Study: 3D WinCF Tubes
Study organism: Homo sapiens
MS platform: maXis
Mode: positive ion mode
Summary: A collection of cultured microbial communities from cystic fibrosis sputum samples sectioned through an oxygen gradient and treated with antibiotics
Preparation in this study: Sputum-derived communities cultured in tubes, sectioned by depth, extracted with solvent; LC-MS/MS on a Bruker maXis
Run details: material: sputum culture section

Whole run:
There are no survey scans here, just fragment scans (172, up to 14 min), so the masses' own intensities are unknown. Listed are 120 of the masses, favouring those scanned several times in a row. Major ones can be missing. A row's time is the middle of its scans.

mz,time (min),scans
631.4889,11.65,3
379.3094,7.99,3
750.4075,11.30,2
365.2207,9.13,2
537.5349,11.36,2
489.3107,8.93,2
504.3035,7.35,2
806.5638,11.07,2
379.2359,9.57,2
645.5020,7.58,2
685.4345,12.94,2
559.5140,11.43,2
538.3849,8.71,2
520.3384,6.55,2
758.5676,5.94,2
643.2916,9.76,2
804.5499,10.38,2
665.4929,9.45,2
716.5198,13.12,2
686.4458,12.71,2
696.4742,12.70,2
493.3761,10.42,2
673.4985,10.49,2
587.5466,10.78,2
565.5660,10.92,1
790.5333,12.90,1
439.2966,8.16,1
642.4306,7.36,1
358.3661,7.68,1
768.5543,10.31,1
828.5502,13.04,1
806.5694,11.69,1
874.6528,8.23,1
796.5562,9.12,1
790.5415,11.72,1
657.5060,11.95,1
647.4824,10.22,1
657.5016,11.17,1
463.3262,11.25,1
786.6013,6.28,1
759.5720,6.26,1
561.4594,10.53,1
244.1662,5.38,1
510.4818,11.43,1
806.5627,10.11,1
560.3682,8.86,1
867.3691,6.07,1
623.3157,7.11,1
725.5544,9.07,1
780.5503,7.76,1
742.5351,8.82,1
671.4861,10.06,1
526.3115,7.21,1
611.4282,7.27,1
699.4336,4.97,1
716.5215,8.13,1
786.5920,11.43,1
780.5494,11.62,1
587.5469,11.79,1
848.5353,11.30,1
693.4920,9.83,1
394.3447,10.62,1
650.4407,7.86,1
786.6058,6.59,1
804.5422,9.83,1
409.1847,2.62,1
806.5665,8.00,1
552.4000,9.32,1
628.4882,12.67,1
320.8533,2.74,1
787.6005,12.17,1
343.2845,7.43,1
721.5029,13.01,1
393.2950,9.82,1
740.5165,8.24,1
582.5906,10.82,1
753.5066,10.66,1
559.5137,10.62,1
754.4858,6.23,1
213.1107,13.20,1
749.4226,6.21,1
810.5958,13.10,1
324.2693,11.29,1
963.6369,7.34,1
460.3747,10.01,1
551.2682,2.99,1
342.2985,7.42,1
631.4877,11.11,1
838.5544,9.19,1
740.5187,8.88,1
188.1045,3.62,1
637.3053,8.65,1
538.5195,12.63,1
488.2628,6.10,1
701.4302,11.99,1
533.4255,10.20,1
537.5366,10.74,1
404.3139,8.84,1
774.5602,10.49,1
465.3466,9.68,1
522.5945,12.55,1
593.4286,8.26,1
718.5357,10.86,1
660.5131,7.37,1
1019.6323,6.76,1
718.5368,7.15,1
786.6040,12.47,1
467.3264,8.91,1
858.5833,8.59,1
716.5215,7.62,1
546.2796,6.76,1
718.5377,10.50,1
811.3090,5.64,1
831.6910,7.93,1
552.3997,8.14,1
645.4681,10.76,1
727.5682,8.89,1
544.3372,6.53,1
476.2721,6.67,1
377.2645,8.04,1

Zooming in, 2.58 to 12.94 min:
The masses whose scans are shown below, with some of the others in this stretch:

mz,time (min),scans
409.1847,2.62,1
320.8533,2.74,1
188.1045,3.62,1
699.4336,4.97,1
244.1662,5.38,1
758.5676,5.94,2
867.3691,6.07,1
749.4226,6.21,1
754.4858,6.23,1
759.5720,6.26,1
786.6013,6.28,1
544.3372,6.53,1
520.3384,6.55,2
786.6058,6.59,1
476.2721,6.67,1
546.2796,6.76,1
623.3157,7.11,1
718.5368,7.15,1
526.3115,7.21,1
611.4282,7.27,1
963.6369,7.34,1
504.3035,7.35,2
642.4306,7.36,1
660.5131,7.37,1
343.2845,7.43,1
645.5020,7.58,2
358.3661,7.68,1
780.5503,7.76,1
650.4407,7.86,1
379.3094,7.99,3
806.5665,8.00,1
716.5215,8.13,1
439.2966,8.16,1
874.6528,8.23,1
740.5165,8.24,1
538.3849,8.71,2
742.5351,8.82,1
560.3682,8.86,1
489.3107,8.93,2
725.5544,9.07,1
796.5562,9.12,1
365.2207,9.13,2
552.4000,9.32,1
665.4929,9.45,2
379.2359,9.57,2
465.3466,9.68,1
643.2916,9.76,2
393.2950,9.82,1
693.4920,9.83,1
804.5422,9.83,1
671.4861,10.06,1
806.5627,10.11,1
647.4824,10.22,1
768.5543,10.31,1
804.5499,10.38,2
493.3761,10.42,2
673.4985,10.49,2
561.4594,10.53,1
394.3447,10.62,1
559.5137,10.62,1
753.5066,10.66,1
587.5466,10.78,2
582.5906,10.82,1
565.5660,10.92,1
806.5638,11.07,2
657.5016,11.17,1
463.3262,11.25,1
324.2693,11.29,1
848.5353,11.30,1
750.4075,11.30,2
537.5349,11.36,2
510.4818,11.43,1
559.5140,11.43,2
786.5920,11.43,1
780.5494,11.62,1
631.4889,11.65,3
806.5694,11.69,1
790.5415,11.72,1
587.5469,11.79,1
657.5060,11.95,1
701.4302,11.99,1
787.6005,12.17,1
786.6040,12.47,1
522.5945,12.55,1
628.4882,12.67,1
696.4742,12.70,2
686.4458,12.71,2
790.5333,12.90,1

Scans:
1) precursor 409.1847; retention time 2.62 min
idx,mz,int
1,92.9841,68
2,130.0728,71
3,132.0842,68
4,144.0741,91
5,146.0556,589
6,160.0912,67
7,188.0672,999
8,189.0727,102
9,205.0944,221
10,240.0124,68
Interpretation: Ion formula probably C22H25N4O4+. (p = 0.57).
Peak formulas, by exact mass:
  188.0672: C6H10N3O4+
  146.0556: C4H8N3O3+

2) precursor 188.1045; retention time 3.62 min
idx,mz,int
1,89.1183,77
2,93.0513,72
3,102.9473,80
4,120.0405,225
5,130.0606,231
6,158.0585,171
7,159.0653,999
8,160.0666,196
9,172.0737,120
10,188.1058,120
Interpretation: Ion formula probably C10H15NNaO+. (p = 0.66).
Peak formulas, by exact mass:
  188.1058: C10H15NNaO+ (precursor)
  172.0737: C9H11NNaO+ (CH4 lost)
  158.0585: C8H9NNaO+ (C2H6 lost)
  120.0405: C5H7NNaO+ (C5H8 lost)

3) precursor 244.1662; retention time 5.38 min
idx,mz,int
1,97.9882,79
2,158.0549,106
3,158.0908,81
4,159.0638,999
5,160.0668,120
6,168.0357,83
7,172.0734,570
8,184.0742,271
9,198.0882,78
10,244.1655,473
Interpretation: No formula scored well. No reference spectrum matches.

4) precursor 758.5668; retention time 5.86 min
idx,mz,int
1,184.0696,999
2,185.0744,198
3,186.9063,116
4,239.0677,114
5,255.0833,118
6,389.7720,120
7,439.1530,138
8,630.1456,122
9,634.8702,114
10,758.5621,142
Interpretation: Ion formula probably C42H81NO8P+.

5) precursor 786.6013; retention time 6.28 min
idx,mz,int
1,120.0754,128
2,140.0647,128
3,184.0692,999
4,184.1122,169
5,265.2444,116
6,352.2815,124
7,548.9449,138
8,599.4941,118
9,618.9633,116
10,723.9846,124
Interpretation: Ion formula probably C44H85NO8P+.

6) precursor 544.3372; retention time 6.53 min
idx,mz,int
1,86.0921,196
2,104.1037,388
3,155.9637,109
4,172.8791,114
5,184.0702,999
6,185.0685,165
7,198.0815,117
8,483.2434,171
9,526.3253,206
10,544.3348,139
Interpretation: Ion formula probably C28H51NO7P+.

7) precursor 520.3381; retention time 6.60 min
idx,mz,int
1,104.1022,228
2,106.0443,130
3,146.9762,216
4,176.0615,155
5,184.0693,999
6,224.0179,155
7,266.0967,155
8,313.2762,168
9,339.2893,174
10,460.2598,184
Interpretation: Ion formula probably C26H51NO7P+.

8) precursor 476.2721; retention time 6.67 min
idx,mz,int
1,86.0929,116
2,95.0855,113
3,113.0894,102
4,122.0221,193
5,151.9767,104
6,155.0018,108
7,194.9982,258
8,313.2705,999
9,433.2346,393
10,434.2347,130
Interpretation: A weak lead: LPE 16:0, C21H44NO7P, [M+Na]+. (p = 0.57).
Peak formulas, by exact mass:
  433.2346: C19H39NaO7P+ (C2H5N lost)
  313.2705: C19H37O3+ (C2H7NNaO4P lost)
  95.0855: C7H11+

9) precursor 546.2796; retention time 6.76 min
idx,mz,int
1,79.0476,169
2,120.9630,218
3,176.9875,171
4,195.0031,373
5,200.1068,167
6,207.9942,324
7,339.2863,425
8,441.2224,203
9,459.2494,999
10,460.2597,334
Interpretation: Likely the lipid LPS 18:1 (C24H46NO9P, [M+Na]+). (p = 0.81).
Peak formulas, by exact mass:
  200.1068: C13H14NO+

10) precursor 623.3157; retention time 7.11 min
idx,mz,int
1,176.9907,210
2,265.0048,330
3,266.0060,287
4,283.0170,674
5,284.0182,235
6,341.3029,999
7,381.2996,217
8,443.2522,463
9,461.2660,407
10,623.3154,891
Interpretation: Likely the lipid LPI 18:0 (C27H53O12P, [M+Na]+). (p = 0.74).
Peak formulas, by exact mass:
  623.3154: C27H53NaO12P+ (precursor)
  443.2522: C21H41NaO6P+ (C6H12O6 lost)
  341.3029: C21H41O3+
  176.9907: C3H7NaO5P+

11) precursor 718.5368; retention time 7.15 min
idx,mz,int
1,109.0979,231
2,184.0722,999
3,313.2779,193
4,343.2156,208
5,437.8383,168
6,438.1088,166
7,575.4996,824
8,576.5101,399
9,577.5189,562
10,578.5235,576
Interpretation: Ion formula probably C39H77NO8P+. (p = 0.84). Class: Glycerophospholipids.
Peak formulas, by exact mass:
  578.5235: C33H73NO4P+ (C6H4O4 lost)
  577.5189: C37H69O4+ (C2H8NO4P lost)
  576.5101: C33H71NO4P+ (C6H6O4 lost)
  575.4996: C37H67O4+

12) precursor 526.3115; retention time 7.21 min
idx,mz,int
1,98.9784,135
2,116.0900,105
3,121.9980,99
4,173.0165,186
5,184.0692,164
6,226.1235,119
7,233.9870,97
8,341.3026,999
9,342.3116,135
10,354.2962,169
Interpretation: A weak lead: LPS 18:0, C24H48NO9P, [M+H]+. (p = 0.57).
Peak formulas, by exact mass:
  354.2962: C21H40NO3+ (C3H9O6P lost)
  341.3026: C21H41O3+ (C3H8NO6P lost)
  226.1235: C15H16NO+

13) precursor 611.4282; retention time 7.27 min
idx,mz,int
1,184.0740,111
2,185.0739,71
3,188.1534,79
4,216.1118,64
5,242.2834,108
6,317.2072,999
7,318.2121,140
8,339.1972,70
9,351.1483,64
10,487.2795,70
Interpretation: Ion formula probably C36H60NaO6+. This scan alone may not settle the call. (p = 0.77).
Peak formulas, by exact mass:
  317.2072: C18H30NaO3+

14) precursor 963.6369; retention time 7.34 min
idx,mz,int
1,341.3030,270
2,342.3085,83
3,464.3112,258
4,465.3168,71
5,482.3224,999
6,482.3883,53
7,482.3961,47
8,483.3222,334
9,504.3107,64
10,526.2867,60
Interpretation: Ion formula probably C46H97N2O14P2+. This scan alone may not settle the call. (p = 0.69).
Peak formulas, by exact mass:
  341.3030: C21H41O3+

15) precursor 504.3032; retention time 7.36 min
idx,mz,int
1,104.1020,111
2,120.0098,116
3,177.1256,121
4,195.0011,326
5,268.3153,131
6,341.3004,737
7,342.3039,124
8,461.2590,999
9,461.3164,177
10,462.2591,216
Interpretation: A weak lead: LPE 18:0, C23H48NO7P, [M+Na]+. (p = 0.66).
Peak formulas, by exact mass:
  462.2591: C20H42NNaO7P+ (C3H6 lost)
  461.2590: C21H43NaO7P+ (C2H5N lost)
  195.0011: C3H9NaO6P+

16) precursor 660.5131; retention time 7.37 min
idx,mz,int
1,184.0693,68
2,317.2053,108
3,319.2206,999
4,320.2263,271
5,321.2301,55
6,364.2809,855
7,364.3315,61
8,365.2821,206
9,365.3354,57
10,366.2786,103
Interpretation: Ion formula probably C40H70NO6+. This scan alone may not settle the call. Much of the strong signal is not assigned to this ion.

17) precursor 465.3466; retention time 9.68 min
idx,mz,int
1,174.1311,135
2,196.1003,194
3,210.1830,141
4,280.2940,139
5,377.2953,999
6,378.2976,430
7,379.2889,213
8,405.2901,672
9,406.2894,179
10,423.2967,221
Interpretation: Neutral losses: C3H6 to 423.2967. No formula scored well. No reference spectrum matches.

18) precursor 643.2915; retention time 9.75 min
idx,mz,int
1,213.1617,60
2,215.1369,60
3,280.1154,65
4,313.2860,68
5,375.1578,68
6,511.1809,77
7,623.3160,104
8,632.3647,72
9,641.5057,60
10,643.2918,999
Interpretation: Composition C33H50NaO7P2+; not identified further. Another ion of the same compound would help confirm this.

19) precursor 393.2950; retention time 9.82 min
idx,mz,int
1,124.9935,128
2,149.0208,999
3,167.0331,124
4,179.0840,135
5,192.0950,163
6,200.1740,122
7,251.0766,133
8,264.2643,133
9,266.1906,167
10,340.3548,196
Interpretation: Ion formula probably C22H42NaO4+. This scan alone may not settle the call.

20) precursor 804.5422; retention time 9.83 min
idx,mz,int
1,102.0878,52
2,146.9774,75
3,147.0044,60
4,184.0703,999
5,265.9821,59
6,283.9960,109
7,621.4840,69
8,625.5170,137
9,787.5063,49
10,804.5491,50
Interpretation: Ion formula probably C42H79NO11P+.

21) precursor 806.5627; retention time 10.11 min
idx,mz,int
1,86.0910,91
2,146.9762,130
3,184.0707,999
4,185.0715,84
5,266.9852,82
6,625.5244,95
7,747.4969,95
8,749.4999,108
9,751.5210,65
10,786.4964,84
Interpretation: Ion formula probably C46H81NO8P+.

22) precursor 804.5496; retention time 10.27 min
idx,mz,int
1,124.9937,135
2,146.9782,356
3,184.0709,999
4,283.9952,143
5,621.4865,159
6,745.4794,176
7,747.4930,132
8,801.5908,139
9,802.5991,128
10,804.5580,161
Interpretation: A weak lead: PC 38:6;O, C46H80NO9P, [M+H-H2O]+. This scan alone may not settle the call. (p = 0.68).
Peak formulas, by exact mass:
  804.5580: C46H79NO8P+ (precursor)
  747.4930: C43H72O8P+ (C3H7N lost)
  745.4794: C43H70O8P+ (C3H9N lost)
  283.9952: C10H7NO7P+

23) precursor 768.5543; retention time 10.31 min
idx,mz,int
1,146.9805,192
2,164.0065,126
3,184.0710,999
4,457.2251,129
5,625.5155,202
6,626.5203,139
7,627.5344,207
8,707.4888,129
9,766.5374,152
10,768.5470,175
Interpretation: Ion formula probably C43H79NO8P+. (p = 0.74).
Peak formulas, by exact mass:
  768.5470: C43H79NO8P+ (precursor)
  627.5344: C41H71O4+ (C2H8NO4P lost)
  626.5203: C37H73NO4P+ (C6H6O4 lost)

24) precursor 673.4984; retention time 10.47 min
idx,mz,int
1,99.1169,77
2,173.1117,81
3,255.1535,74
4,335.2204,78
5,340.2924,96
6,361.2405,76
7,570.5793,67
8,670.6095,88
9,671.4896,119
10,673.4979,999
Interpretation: Ion formula probably C39H70NaO7+. Another ion of the same compound would help confirm this.

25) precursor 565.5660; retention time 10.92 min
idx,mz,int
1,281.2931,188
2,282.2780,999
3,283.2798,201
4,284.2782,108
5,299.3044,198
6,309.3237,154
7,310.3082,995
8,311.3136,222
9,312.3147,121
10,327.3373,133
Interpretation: Ion formula probably C36H73N2O2+. (p = 0.57).
Structure candidates for C36H72N2O2 [M+H]+, most likely first:
  N-[2-(hexadecanoylamino)ethyl]octadecanamide, CCCCCCCCCCCCCCCCCC(=O)NCCNC(=O)CCCCCCCCCCCCCCC: 0.19
  N-[4-(hexadecanoylamino)butyl]hexadecanamide, CCCCCCCCCCCCCCCC(=O)NCCCCNC(=O)CCCCCCCCCCCCCCC: 0.09
  other: 0.72
Peak formulas, by exact mass:
  327.3373: C20H43N2O+
  310.3082: C20H40NO+
  309.3237: C20H41N2+
  299.3044: C18H39N2O+
  282.2780: C18H36NO+
  281.2931: C18H37N2+

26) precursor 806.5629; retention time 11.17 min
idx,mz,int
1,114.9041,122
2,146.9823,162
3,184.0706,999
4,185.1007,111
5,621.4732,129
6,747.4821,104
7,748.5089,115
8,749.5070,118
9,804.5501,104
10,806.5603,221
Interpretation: Composition C46H81NO8P+; not identified further. This scan alone may not settle the call.

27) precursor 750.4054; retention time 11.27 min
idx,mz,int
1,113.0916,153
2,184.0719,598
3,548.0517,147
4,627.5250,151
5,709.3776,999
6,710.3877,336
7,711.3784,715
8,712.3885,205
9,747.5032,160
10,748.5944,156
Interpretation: Tentative formulas, best first: C39H60NO13+, score 0.15. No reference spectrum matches.

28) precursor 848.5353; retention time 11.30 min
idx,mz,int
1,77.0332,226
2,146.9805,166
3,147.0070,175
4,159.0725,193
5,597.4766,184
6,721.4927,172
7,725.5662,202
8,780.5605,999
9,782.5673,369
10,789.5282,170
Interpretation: Ion formula probably C45H80NNaO10P+. Another ion of the same compound would help confirm this.

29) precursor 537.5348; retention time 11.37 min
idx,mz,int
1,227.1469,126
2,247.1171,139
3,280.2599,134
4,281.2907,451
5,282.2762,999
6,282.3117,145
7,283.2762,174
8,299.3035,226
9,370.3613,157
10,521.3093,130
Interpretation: Ion formula probably C34H69N2O2+. This scan alone may not settle the call. Much of the strong signal is not assigned to this ion.

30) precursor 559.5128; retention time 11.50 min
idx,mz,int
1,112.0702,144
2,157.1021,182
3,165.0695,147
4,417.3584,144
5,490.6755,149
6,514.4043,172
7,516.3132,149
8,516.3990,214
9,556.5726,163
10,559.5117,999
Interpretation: Ion formula probably C34H68N2NaO2+. Another ion of the same compound would help confirm this. Much of the strong signal is not assigned to this ion.

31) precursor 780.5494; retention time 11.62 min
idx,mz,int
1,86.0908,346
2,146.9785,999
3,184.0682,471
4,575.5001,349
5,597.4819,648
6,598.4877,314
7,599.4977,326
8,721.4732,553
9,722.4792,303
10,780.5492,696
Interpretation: Composition C42H80NNaO8P+; not identified further. (p = 0.97). Class: Glycerophospholipids.
Peak formulas, by exact mass:
  780.5492: C42H80NNaO8P+ (precursor)
  721.4732: C39H71NaO8P+ (C3H9N lost)

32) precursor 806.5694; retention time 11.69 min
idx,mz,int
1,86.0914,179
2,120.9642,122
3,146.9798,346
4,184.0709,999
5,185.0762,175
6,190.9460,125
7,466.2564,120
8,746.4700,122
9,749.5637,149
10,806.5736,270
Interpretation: Ion C46H81NO8P+, likely [M+H]+ of C46H80NO8P; structure open.

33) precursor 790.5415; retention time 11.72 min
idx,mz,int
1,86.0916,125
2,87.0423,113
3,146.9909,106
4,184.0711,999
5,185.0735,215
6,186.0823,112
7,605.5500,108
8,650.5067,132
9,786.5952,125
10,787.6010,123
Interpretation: Ion formula probably C45H77NO8P+. (p = 0.74). Class: Glycerophospholipids.
Peak formulas, by exact mass:
  605.5500: C39H73O4+ (C6H4NO4P lost)

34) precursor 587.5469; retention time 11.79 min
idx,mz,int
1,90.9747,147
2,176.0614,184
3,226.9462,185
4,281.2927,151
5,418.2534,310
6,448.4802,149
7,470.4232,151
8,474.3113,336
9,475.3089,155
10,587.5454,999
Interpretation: Ion formula probably C36H72N2NaO2+. Another ion of the same compound would help confirm this.

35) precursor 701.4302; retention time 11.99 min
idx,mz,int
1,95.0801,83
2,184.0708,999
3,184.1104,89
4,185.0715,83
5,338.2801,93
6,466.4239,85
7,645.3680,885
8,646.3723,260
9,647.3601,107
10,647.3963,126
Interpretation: Neutral losses: 3 H2O to 647.3963, C4H8 to 645.3680. No formula scored well. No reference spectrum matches.

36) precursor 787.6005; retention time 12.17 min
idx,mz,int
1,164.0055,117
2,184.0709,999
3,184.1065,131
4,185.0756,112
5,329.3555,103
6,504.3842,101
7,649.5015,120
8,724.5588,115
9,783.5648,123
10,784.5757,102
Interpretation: Ion formula probably C43H84N2O8P+.
Peak formulas, by exact mass:
  724.5588: C42H79NO6P+ (CH5NO2 lost)

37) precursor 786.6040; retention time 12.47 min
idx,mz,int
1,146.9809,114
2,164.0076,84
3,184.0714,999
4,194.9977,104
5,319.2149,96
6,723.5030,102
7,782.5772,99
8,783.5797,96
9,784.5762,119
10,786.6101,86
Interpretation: Ion formula probably C44H85NO8P+. (p = 0.81) Class: Glycerophospholipids.

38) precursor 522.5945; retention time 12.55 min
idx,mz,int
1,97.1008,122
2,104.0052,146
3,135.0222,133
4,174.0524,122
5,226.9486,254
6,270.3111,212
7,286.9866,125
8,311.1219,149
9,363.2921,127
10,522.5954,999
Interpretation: Ion formula probably C36H76N+. This scan alone may not settle the call. Much of the strong signal is not assigned to this ion.

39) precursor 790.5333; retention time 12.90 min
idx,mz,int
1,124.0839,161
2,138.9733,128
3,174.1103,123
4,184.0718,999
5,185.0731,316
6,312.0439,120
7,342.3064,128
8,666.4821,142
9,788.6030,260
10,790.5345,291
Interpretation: Ion formula probably C45H77NO8P+. This scan alone may not settle the call.

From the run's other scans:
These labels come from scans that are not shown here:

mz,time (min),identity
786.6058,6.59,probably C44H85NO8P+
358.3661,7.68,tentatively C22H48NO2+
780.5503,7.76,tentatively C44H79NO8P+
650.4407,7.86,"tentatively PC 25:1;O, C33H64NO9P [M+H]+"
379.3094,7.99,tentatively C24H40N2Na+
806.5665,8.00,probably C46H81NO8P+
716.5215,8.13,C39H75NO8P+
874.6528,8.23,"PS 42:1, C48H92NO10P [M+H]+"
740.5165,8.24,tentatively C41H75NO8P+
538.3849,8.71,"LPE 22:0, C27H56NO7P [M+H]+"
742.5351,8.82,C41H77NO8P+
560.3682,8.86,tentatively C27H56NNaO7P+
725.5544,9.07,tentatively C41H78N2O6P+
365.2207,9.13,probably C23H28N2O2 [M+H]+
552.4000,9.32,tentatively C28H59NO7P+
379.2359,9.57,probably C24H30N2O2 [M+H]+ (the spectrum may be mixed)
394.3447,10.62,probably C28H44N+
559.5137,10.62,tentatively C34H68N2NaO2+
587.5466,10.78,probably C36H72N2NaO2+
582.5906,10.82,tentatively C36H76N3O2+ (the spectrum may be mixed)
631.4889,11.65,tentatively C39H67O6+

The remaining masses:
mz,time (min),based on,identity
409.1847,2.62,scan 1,tentatively C22H25N4O4+
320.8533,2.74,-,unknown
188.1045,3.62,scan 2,tentatively C10H15NNaO+
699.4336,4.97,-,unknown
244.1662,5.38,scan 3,unknown
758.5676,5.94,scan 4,tentatively C42H81NO8P+
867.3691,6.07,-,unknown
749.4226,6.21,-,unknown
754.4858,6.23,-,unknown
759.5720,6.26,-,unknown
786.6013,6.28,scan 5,tentatively C44H85NO8P+
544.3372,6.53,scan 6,tentatively C28H51NO7P+
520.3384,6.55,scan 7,tentatively C26H51NO7P+
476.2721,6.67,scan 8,"tentatively LPE 16:0, C21H44NO7P [M+Na]+"
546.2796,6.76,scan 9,"likely LPS 18:1, C24H46NO9P [M+Na]+"
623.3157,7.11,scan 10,"likely LPI 18:0, C27H53O12P [M+Na]+"
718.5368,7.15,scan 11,tentatively C39H77NO8P+
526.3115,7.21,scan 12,"tentatively LPS 18:0, C24H48NO9P [M+H]+"
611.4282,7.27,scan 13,tentatively C36H60NaO6+
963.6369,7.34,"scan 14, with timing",probably [2M+H]+ of the molecule that gives 504.3035 (tentatively LPE 18:0)
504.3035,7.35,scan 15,"tentatively LPE 18:0, C23H48NO7P [M+Na]+"
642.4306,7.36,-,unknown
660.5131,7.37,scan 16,tentatively C40H70NO6+ (the spectrum may be mixed)
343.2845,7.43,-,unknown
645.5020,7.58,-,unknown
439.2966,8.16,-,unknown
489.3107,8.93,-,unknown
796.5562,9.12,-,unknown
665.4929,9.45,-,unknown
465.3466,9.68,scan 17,unknown
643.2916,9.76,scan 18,probably C33H50NaO7P2+
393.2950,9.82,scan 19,tentatively C22H42NaO4+
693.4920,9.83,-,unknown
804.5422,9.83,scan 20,tentatively C42H79NO11P+
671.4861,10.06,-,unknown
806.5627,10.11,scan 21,tentatively C46H81NO8P+
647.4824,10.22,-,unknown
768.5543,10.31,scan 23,tentatively C43H79NO8P+
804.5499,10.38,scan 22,"tentatively PC 38:6;O, C46H80NO9P [M+H-H2O]+"
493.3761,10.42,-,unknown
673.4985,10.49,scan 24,tentatively C39H70NaO7+
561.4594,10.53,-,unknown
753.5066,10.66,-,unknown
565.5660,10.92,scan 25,tentatively C36H73N2O2+
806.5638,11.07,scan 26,probably C46H81NO8P+
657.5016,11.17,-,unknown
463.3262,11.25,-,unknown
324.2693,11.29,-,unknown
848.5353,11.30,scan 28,tentatively C45H80NNaO10P+
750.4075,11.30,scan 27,unknown
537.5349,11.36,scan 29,tentatively C34H69N2O2+ (the spectrum may be mixed)
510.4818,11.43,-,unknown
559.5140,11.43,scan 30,tentatively C34H68N2NaO2+ (the spectrum may be mixed)
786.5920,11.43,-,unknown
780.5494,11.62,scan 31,C42H80NNaO8P+
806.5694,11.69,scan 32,probably C46H80NO8P [M+H]+
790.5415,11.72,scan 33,tentatively C45H77NO8P+
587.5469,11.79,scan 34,tentatively C36H72N2NaO2+
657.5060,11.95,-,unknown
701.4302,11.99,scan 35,unknown
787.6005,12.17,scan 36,tentatively C43H84N2O8P+
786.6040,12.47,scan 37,tentatively C44H85NO8P+
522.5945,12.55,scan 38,tentatively C36H76N+ (the spectrum may be mixed)
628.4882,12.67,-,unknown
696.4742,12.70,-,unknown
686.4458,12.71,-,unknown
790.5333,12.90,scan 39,tentatively C45H77NO8P+

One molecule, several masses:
- At 7.35 min, 2 masses probably come from one molecule, tentatively LPE 18:0 (C23H48NO7P): 504.3035 [M+Na]+ and 963.6369 [2M+H]+.